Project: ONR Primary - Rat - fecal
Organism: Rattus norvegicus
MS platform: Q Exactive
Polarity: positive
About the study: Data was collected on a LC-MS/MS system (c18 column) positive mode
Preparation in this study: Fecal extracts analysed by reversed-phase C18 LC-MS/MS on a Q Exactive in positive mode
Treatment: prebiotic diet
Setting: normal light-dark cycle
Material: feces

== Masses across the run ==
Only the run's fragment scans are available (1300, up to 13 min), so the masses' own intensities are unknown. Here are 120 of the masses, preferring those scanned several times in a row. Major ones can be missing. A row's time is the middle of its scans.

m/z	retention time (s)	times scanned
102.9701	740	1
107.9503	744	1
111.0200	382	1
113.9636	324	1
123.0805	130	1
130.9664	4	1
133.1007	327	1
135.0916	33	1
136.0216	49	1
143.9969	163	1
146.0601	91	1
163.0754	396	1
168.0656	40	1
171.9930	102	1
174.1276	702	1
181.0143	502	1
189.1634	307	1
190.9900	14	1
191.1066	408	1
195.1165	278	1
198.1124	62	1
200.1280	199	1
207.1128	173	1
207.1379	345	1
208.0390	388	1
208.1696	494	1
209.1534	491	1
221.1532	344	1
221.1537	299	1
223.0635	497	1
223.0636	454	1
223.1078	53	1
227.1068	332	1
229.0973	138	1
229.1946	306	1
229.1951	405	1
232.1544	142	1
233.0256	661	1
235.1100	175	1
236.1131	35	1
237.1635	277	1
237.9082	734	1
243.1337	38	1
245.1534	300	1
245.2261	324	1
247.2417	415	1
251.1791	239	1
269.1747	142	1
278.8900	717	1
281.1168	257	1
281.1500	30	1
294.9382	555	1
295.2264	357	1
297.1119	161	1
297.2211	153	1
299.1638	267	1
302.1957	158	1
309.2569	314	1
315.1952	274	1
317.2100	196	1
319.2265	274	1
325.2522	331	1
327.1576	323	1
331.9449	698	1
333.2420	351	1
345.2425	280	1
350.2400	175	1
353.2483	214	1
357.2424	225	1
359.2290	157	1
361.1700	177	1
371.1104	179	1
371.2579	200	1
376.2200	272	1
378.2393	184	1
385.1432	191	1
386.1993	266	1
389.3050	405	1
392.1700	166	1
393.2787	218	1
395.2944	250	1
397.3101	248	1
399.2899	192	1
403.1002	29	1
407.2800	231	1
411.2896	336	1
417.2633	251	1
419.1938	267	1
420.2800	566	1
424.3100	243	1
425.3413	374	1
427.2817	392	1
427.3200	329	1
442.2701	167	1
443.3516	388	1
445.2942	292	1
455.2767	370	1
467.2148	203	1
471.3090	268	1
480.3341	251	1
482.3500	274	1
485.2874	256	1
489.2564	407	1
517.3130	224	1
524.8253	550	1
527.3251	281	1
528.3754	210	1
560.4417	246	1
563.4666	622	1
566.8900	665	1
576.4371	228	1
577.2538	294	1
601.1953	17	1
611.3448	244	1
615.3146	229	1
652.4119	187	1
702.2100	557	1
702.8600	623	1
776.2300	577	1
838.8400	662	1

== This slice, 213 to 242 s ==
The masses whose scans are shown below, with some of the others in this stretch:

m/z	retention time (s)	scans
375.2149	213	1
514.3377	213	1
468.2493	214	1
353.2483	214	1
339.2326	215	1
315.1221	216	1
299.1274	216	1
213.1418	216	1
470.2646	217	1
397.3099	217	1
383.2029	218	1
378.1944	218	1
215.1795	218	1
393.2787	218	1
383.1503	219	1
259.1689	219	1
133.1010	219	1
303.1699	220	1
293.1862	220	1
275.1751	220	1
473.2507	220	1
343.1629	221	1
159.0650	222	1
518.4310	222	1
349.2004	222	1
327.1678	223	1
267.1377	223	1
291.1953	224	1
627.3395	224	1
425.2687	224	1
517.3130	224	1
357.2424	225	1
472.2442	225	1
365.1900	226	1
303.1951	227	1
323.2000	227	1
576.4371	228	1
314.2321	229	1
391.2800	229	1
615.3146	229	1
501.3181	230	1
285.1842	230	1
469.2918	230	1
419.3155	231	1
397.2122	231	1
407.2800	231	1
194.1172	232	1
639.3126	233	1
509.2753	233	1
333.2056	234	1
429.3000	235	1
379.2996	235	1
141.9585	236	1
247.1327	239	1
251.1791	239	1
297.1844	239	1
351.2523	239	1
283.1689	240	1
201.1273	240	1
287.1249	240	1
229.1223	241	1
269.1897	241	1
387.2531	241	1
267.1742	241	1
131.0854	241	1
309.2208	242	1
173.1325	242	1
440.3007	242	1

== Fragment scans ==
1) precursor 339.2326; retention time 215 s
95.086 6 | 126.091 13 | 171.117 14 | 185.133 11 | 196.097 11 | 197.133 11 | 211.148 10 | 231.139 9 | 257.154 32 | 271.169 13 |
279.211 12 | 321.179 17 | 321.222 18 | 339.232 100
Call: Ion formula probably C23H31O2+. This scan alone may not settle the call.
Peak assignments: 339.232 C23H31O2+ precursor | 321.222 C23H29O+ (H2O lost) | 279.211 C21H27+ (C2H4O2 lost) | 271.169 C18H23O2+ (C5H8 lost) | 257.154 C17H21O2+ (C6H10 lost) | 231.139 C15H19O2+ (C8H12 lost) | 211.148 C16H19+ (C7H12O2 lost) | 197.133 C15H17+ (C8H14O2 lost) | 185.133 C14H17+ (C9H14O2 lost) | 171.117 C13H15+ (C10H16O2 lost) | 95.086 C7H11+
Ranked candidates: Rostafuroxin, CC12CCC(O)CC1CCC1C2CCC2(C)C(O)(c3ccoc3)CCC12O as [M+H-2H2O]+, p=8% | C=C1C=C2CCC3C(=CCC4(C)C3CCC43CCC(=O)O3)C2(C)CC1 as [M+H]+, p=7% | C=C1C=C2CC(C)C3C(=CCC4C3CCC43CCC(=O)O3)C2(C)CC1 as [M+H]+, p=6% | CC(=CC1(C)C(c2ccccc2)C=C(C)C2C(C)CC(C)C21)C(=O)O as [M+H]+, p=3% | not listed, p=76%

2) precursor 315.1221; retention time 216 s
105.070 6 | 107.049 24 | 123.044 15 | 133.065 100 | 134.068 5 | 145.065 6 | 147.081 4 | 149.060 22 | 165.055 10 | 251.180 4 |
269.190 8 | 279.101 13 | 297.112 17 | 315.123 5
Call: Ion C18H19O5+, likely [M+H]+ of C18H18O5; structure open. Likely class: Furanoid lignans.
Peak assignments: 315.123 C18H19O5+ precursor | 297.112 C18H17O4+ (H2O lost) | 279.101 C18H15O3+ (2 H2O lost) | 165.055 C9H9O3+ (C9H10O2 lost) | 149.060 C9H9O2+ (C9H10O3 lost) | 147.081 C10H11O+ (C8H8O4 lost) | 145.065 C10H9O+ (C8H10O4 lost) | 133.065 C9H9O+ (C9H10O4 lost) | 123.044 C7H7O2+ (C11H12O3 lost) | 107.049 C7H7O+ | 105.070 C8H9+
Ranked candidates for C18H18O5 [M+H]+: 5-Hydroxyenterolactone, O=C1OCC(Cc2cccc(O)c2)C1Cc1cc(O)cc(O)c1, p=26% | 4'-Hydroxyenterolactone, O=C1OCC(Cc2ccc(O)c(O)c2)C1Cc1cccc(O)c1, p=10% | 4-Hydroxyenterolactone, O=C1OCC(Cc2cccc(O)c2)C1Cc1ccc(O)c(O)c1, p=8% | 6'-Hydroxyenterolactone, O=C1OCC(Cc2cc(O)ccc2O)C1Cc1cccc(O)c1, p=4% | 6-Hydroxyenterolactone, O=C1OCC(Cc2cccc(O)c2)C1Cc1cc(O)ccc1O, p=4% | not listed, p=48%

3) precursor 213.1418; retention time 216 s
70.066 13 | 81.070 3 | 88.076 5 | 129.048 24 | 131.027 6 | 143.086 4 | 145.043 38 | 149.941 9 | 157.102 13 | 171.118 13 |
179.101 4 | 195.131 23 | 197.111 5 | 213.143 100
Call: Losses from the precursor: H2O to 195.131. Low-mass fragments fit 81.070 C6H9+, 70.066 C4H8N+. Often a marker: 70.066 (proline immonium); isomers are possible. No formula scored well. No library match.

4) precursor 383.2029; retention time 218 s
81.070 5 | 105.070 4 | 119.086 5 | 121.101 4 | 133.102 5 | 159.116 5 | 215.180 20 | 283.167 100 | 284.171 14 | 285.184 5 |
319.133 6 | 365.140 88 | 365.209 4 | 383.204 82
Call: Ion formula probably C18H32NaO7+. This scan alone may not settle the call.
Peak assignments: 383.204 C18H32NaO7+ precursor | 215.180 C16H23+ | 159.116 C12H15+ | 133.102 C10H13+ | 121.101 C9H13+ | 119.086 C9H11+ | 105.070 C8H9+ | 81.070 C6H9+

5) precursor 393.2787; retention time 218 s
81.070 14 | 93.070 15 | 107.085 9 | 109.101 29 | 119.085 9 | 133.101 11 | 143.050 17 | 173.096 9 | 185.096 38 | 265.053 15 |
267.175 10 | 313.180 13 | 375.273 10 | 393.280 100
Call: Low-mass fragments fit 133.101 C10H13+, 109.101 C8H13+, 107.085 C8H11+, 93.070 C7H9+, 81.070 C6H9+. Tentative formulas, best first: C27H37O2+ 0.40. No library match.

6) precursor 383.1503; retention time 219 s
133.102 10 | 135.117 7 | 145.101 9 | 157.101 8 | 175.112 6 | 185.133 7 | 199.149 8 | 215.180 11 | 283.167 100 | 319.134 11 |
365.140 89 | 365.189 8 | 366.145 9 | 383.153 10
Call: Ion formula probably C17H28NaO6S+.
Peak assignments: 383.153 C17H28NaO6S+ precursor | 365.140 C17H26NaO5S+ (H2O lost) | 319.134 C16H24NaO3S+ (CH2O2 + H2O lost) | 215.180 C16H23+ | 199.149 C15H19+ | 185.133 C14H17+ | 175.112 C12H15O+ | 157.101 C12H13+ | 145.101 C11H13+ | 135.117 C10H15+ | 133.102 C10H13+

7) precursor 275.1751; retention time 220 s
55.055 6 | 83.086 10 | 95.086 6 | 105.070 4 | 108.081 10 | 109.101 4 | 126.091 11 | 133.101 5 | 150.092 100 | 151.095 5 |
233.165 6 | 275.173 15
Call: Ion C16H23N2O2+, likely [M+H]+ of C16H22N2O2; structure open.
Peak assignments: 275.173 C16H23N2O2+ precursor | 233.165 C14H21N2O+ (C2H2O lost) | 150.092 C9H12NO+ (C7H11NO lost) | 133.101 C10H13+ (C6H10N2O2 lost) | 126.091 C7H12NO+ (C9H11NO lost) | 109.101 C8H13+ (C8H10N2O2 lost) | 108.081 C7H10N+ (C9H13NO2 lost) | 105.070 C8H9+ (C8H14N2O2 lost) | 95.086 C7H11+ (C9H12N2O2 lost) | 83.086 C6H11+ (C10H12N2O2 lost) | 55.055 C4H7+

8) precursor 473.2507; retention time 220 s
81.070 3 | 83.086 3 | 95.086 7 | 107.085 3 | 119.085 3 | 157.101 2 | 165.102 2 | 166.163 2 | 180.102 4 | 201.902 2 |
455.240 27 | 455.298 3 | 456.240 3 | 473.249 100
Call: Ion formula probably C25H38NaO7+.
Peak assignments: 473.249 C25H38NaO7+ precursor | 455.240 C25H36NaO6+ (H2O lost) | 157.101 C12H13+ | 119.085 C9H11+ | 107.085 C8H11+ | 95.086 C7H11+ | 83.086 C6H11+ | 81.070 C6H9+

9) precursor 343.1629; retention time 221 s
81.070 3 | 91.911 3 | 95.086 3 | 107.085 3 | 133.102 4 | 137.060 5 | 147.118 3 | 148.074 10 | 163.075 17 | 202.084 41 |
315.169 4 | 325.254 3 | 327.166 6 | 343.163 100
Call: Ion C17H24N2NaO4+, likely [M+Na]+ of C17H24N2O4; structure open. This ion alone may not settle the call.
Peak assignments: 343.163 C17H24N2NaO4+ precursor | 315.169 C16H24N2NaO3+ (CO lost) | 202.084 C10H13NNaO2+ (C7H11NO2 lost) | 163.075 C10H11O2+ (C7H13N2NaO2 lost) | 148.074 C7H11NNaO+ (C10H13NO3 lost) | 147.118 C11H15+ (C6H9N2NaO4 lost) | 137.060 C8H9O2+ | 133.102 C10H13+ | 107.085 C8H11+ | 95.086 C7H11+ | 81.070 C6H9+

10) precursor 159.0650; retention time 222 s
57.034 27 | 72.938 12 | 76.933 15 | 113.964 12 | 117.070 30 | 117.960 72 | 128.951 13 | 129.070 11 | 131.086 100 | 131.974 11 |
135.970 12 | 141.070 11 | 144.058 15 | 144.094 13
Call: Ion formula probably C7H11O4+. This scan alone may not settle the call.

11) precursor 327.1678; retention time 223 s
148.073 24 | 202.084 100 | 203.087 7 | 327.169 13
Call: Ion formula probably C17H24N2NaO3+.
Peak assignments: 327.169 C17H24N2NaO3+ precursor | 202.084 C10H13NNaO2+ (C7H11NO lost) | 148.073 C7H11NNaO+ (C10H13NO2 lost)

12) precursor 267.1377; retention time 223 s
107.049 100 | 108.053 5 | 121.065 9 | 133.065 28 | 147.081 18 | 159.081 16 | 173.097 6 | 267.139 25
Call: Ion C18H19O2+, likely [M+H]+ of C18H18O2; structure open.
Peak assignments: 267.139 C18H19O2+ precursor | 173.097 C12H13O+ (C6H6O lost) | 159.081 C11H11O+ (C7H8O lost) | 147.081 C10H11O+ (C8H8O lost) | 133.065 C9H9O+ (C9H10O lost) | 121.065 C8H9O+ (C10H10O lost) | 107.049 C7H7O+ (C11H12O lost)
Ranked candidates for C18H18O2 [M+H]+: 4b,5,6,10b,11,12-hexahydrochrysene-2,8-diol, Oc1ccc2c(c1)CCC1c3ccc(O)cc3CCC21, p=8% | Oc1ccc2c(c1)CCC1(C2)Cc2ccc(O)cc2C1, p=5% | Oc1ccc2c(c1)CC1(CC2)Cc2ccc(O)cc2C1, p=4% | not listed, p=83%

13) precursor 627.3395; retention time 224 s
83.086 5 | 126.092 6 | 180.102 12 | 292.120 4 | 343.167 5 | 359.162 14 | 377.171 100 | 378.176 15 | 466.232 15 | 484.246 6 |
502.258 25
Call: Ion formula probably C33H47N4O8+.
Peak assignments: 502.258 C31H36NO5+ | 484.246 C26H34N3O6+ (C7H13NO2 lost) | 466.232 C26H32N3O5+ (C7H15NO3 lost) | 377.171 C19H25N2O6+ | 359.162 C22H21N3O2+• | 180.102 C10H14NO2+ | 126.092 C7H12NO+ | 83.086 C6H11+

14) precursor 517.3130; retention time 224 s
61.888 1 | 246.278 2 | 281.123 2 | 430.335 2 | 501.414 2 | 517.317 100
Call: Ion formula probably C28H46NaO7+. This scan alone may not settle the call.

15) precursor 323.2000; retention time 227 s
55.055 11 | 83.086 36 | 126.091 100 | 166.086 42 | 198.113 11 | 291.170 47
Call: Low-mass fragments fit 83.086 C6H11+, 55.055 C4H7+. No formula scored well. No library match.

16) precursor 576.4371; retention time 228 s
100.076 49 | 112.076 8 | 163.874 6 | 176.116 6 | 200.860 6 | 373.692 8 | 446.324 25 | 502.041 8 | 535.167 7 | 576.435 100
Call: Low-mass fragments fit 112.076 C6H10NO+, 100.076 C5H10NO+. No formula scored well. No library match.

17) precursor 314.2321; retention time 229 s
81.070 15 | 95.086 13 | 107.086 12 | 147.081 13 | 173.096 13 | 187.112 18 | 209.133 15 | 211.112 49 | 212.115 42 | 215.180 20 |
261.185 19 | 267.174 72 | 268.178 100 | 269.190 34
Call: Ion formula C17H32NO4+; adduct and structure open. This scan alone may not settle the call. Much of the strong signal is not assigned to this ion.

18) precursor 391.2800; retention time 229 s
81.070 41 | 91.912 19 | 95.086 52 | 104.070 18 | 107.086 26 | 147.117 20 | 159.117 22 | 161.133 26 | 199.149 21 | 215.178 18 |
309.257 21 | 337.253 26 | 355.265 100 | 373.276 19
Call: Low-mass fragments fit 161.133 C12H17+, 159.117 C12H15+, 147.117 C11H15+, 107.086 C8H11+, 104.070 C4H10NO2+, 95.086 C7H11+, 81.070 C6H9+. No formula scored well. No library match.

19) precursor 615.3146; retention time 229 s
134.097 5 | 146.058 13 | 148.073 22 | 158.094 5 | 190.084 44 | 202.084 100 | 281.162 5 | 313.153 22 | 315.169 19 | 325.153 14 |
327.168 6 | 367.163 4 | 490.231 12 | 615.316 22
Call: [M+Na]+ of C33H44N4O6; best candidate, uncertain: Urobilinogen, CCC1=C(C)C(Cc2[nH]c(Cc3[nH]c(CC4NC(=O)C(C)=C4CC)c(C)c3CCC(=O)O)c(CCC(=O)O)c2C)NC1=O. Likely class: Tetrapyrroles and derivatives.
Peak assignments: 615.316 C33H44N4NaO6+ precursor | 490.231 C26H33N3NaO5+ (C7H11NO lost) | 327.168 C17H24N2NaO3+ | 325.153 C17H22N2NaO3+ | 315.169 C16H24N2NaO3+ | 313.153 C16H22N2NaO3+ | 202.084 C10H13NNaO2+ | 190.084 C9H13NNaO2+ | 158.094 C9H13NNa+ | 148.073 C7H11NNaO+ | 146.058 C7H9NNaO+ | 134.097 C9H12N+
Ranked candidates for C33H44N4O6 [M+Na]+: Urobilinogen, CCC1=C(C)C(Cc2[nH]c(Cc3[nH]c(CC4NC(=O)C(C)=C4CC)c(C)c3CCC(=O)O)c(CCC(=O)O)c2C)NC1=O, p=68% | CCC1=C(C)C(Cc2[nH]c(Cc3[nH]c(CC4NC(=O)C(CC)=C4C)c(C)c3CCC(=O)O)c(CCC(=O)O)c2C)NC1=O, p=8% | not listed, p=24%

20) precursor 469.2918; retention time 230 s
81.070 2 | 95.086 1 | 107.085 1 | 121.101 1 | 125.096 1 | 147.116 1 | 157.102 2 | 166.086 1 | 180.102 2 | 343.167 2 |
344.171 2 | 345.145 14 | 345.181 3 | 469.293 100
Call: Ion formula C27H42NaO5+; adduct and structure open. This ion alone may not settle the call.

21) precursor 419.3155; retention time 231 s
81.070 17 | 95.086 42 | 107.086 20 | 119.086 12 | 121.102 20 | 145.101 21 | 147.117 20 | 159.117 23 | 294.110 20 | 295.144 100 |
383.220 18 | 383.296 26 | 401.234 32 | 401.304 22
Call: Ion formula C26H43O4+; adduct and structure open. Likely class: Steroids and steroid derivatives.
Peak assignments: 401.304 C26H41O3+ (H2O lost) | 383.296 C26H39O2+ (2 H2O lost) | 159.117 C12H15+ | 147.117 C11H15+ | 145.101 C11H13+ | 121.102 C9H13+ | 119.086 C9H11+ | 107.086 C8H11+ | 95.086 C7H11+ | 81.070 C6H9+

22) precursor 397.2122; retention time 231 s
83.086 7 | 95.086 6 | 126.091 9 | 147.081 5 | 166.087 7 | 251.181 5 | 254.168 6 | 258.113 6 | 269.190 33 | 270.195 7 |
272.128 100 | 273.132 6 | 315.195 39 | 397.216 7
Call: Ion formula probably C23H29N2O4+. This spectrum alone may not be enough to confirm it.
Peak assignments: 397.216 C23H29N2O4+ precursor | 315.195 C20H27O3+ (C3H2N2O lost) | 272.128 C16H18NO3+ (C7H11NO lost) | 269.190 C19H25O+ (C4H4N2O3 lost) | 258.113 C15H16NO3+ (C8H13NO lost) | 166.087 C9H12NO2+ | 147.081 C10H11O+ | 126.091 C7H12NO+ | 95.086 C7H11+ | 83.086 C6H11+

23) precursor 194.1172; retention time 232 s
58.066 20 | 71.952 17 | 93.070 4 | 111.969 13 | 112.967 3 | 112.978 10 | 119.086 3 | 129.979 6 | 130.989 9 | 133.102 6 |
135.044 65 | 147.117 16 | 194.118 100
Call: Ion C11H16NO2+, likely [M]+ of C11H16NO2; structure open.
Peak assignments: 194.118 C11H16NO2+ precursor | 135.044 C8H7O2+ (C3H9N lost) | 133.102 C10H13+ (CH3NO2 lost) | 119.086 C9H11+ (C2H5NO2 lost) | 93.070 C7H9+ (C4H7NO2 lost) | 58.066 C3H8N+ (C8H8O2 lost)
Ranked candidates for C11H16NO2 [M]+: (4-carboxyphenyl)methyl-trimethylazanium, C[N+](C)(C)Cc1ccc(C(=O)O)cc1, p=48% | (3-carboxyphenyl)methyl-trimethylazanium, C[N+](C)(C)Cc1cccc(C(=O)O)c1, p=3% | not listed, p=49%

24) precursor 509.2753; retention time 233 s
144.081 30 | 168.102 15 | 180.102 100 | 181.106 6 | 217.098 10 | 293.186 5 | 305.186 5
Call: Low-mass fragments fit 144.081 C10H10N+. Tentative formulas, best first: C28H37N4O5+ 0.21. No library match.

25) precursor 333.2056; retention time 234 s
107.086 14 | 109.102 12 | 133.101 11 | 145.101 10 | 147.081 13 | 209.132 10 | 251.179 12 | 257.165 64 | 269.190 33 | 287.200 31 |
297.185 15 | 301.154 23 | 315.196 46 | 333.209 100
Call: Losses from the precursor: H2O to 315.196, 2 H2O to 297.185, CH2O2 to 287.200, CH2O2 + H2O to 269.190. Low-mass fragments fit 145.101 C11H13+, 133.101 C10H13+, 109.102 C8H13+, 107.086 C8H11+. No formula scored well. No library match.

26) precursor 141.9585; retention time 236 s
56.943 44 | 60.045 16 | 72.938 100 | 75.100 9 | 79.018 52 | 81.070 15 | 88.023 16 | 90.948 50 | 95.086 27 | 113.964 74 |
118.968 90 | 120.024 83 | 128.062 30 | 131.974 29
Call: Reads as inorganic or metal-containing ion.

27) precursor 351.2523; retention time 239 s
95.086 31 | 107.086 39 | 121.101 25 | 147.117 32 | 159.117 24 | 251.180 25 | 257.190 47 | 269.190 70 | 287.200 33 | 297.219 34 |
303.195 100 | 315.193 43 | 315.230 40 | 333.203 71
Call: Ion formula probably C21H35O4+.
Peak assignments: 303.195 C19H27O3+ | 287.200 C19H27O2+ | 269.190 C19H25O+ | 257.190 C18H25O+ | 251.180 C19H23+ | 159.117 C12H15+ (C9H20O4 lost) | 147.117 C11H15+ | 121.101 C9H13+ | 107.086 C8H11+ | 95.086 C7H11+
Ranked candidates for C21H34O4 [M+H]+: 3alpha,20alpha,21-Trihydroxy-5beta-pregnane-11-one, CC12CC(=O)C3C(CCC4CC(O)CCC43C)C1CCC2C(O)CO, p=13% | Pregnanetriolone, CC(O)C1(O)CCC2C3CCC4CC(O)CCC4(C)C3C(=O)CC21C, p=6% | not listed, p=81%

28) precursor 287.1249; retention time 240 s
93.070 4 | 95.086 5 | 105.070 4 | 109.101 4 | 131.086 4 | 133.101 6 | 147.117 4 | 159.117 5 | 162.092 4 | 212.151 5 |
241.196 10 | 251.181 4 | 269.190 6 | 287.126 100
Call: Ion C15H20NaO4+, likely [M+Na]+ of C15H20O4; structure open.
Peak assignments: 287.126 C15H20NaO4+ precursor | 159.117 C12H15+ (C3H5NaO4 lost) | 147.117 C11H15+ (C4H5NaO4 lost) | 133.101 C10H13+ (C5H7NaO4 lost) | 131.086 C10H11+ (C5H9NaO4 lost) | 109.101 C8H13+ (C7H7NaO4 lost) | 105.070 C8H9+ (C7H11NaO4 lost) | 95.086 C7H11+ (C8H9NaO4 lost) | 93.070 C7H9+ (C8H11NaO4 lost)

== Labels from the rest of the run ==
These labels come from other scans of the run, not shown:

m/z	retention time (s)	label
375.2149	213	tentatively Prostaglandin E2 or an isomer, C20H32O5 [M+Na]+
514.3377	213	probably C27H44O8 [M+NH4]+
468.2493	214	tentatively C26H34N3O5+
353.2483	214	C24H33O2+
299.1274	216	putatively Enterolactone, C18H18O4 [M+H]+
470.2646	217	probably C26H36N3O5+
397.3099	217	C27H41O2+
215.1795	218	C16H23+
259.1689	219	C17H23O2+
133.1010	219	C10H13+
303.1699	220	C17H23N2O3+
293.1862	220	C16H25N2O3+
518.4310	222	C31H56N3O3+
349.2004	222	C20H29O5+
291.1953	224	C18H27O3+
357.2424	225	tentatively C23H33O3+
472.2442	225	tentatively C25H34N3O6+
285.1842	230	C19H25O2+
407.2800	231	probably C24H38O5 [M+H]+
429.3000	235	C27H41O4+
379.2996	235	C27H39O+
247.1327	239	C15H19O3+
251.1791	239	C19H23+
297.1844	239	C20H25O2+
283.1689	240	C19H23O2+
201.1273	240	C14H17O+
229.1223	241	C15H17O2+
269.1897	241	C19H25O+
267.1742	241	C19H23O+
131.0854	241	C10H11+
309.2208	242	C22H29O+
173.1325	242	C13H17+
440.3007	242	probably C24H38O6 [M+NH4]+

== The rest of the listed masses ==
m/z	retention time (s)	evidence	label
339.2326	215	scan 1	tentatively C23H31O2+
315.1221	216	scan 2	probably C18H18O5 [M+H]+
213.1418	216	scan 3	unknown
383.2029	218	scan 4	tentatively C18H32NaO7+
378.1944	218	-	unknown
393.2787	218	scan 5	unknown
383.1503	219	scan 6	tentatively C17H28NaO6S+
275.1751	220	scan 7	probably C16H22N2O2 [M+H]+
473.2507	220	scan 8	tentatively C25H38NaO7+
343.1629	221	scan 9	probably C17H24N2O4 [M+Na]+
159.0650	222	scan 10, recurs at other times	tentatively C7H11O4+ (perhaps background, or a peak's tail)
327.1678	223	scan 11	tentatively C17H24N2NaO3+
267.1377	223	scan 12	probably C18H18O2 [M+H]+
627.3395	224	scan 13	tentatively C33H47N4O8+
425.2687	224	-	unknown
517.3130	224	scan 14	tentatively C28H46NaO7+
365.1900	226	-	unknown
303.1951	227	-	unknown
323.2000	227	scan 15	unknown
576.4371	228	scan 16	unknown
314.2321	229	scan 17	probably C17H32NO4+ (the spectrum may be mixed)
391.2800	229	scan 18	unknown
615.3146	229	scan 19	tentatively Urobilinogen, C33H44N4O6 [M+Na]+
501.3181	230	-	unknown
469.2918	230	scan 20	probably C27H42NaO5+
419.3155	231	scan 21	C26H43O4+
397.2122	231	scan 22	tentatively C23H29N2O4+
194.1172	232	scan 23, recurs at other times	probably C11H16NO2 [M]+ (perhaps background, or a peak's tail)
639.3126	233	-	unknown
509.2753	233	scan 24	unknown
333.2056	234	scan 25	unknown
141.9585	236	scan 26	probably an inorganic or metal-containing ion
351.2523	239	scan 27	tentatively C21H35O4+
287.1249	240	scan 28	probably C15H20O4 [M+Na]+
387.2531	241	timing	probably [M+H-2H2O]+ of the molecule that gives 440.3007 (C24H38O6)

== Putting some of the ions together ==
- At 242 s, 2 masses probably come from one molecule, C24H38O6: 440.3007 [M+NH4]+ and 387.2531 [M+H-2H2O]+.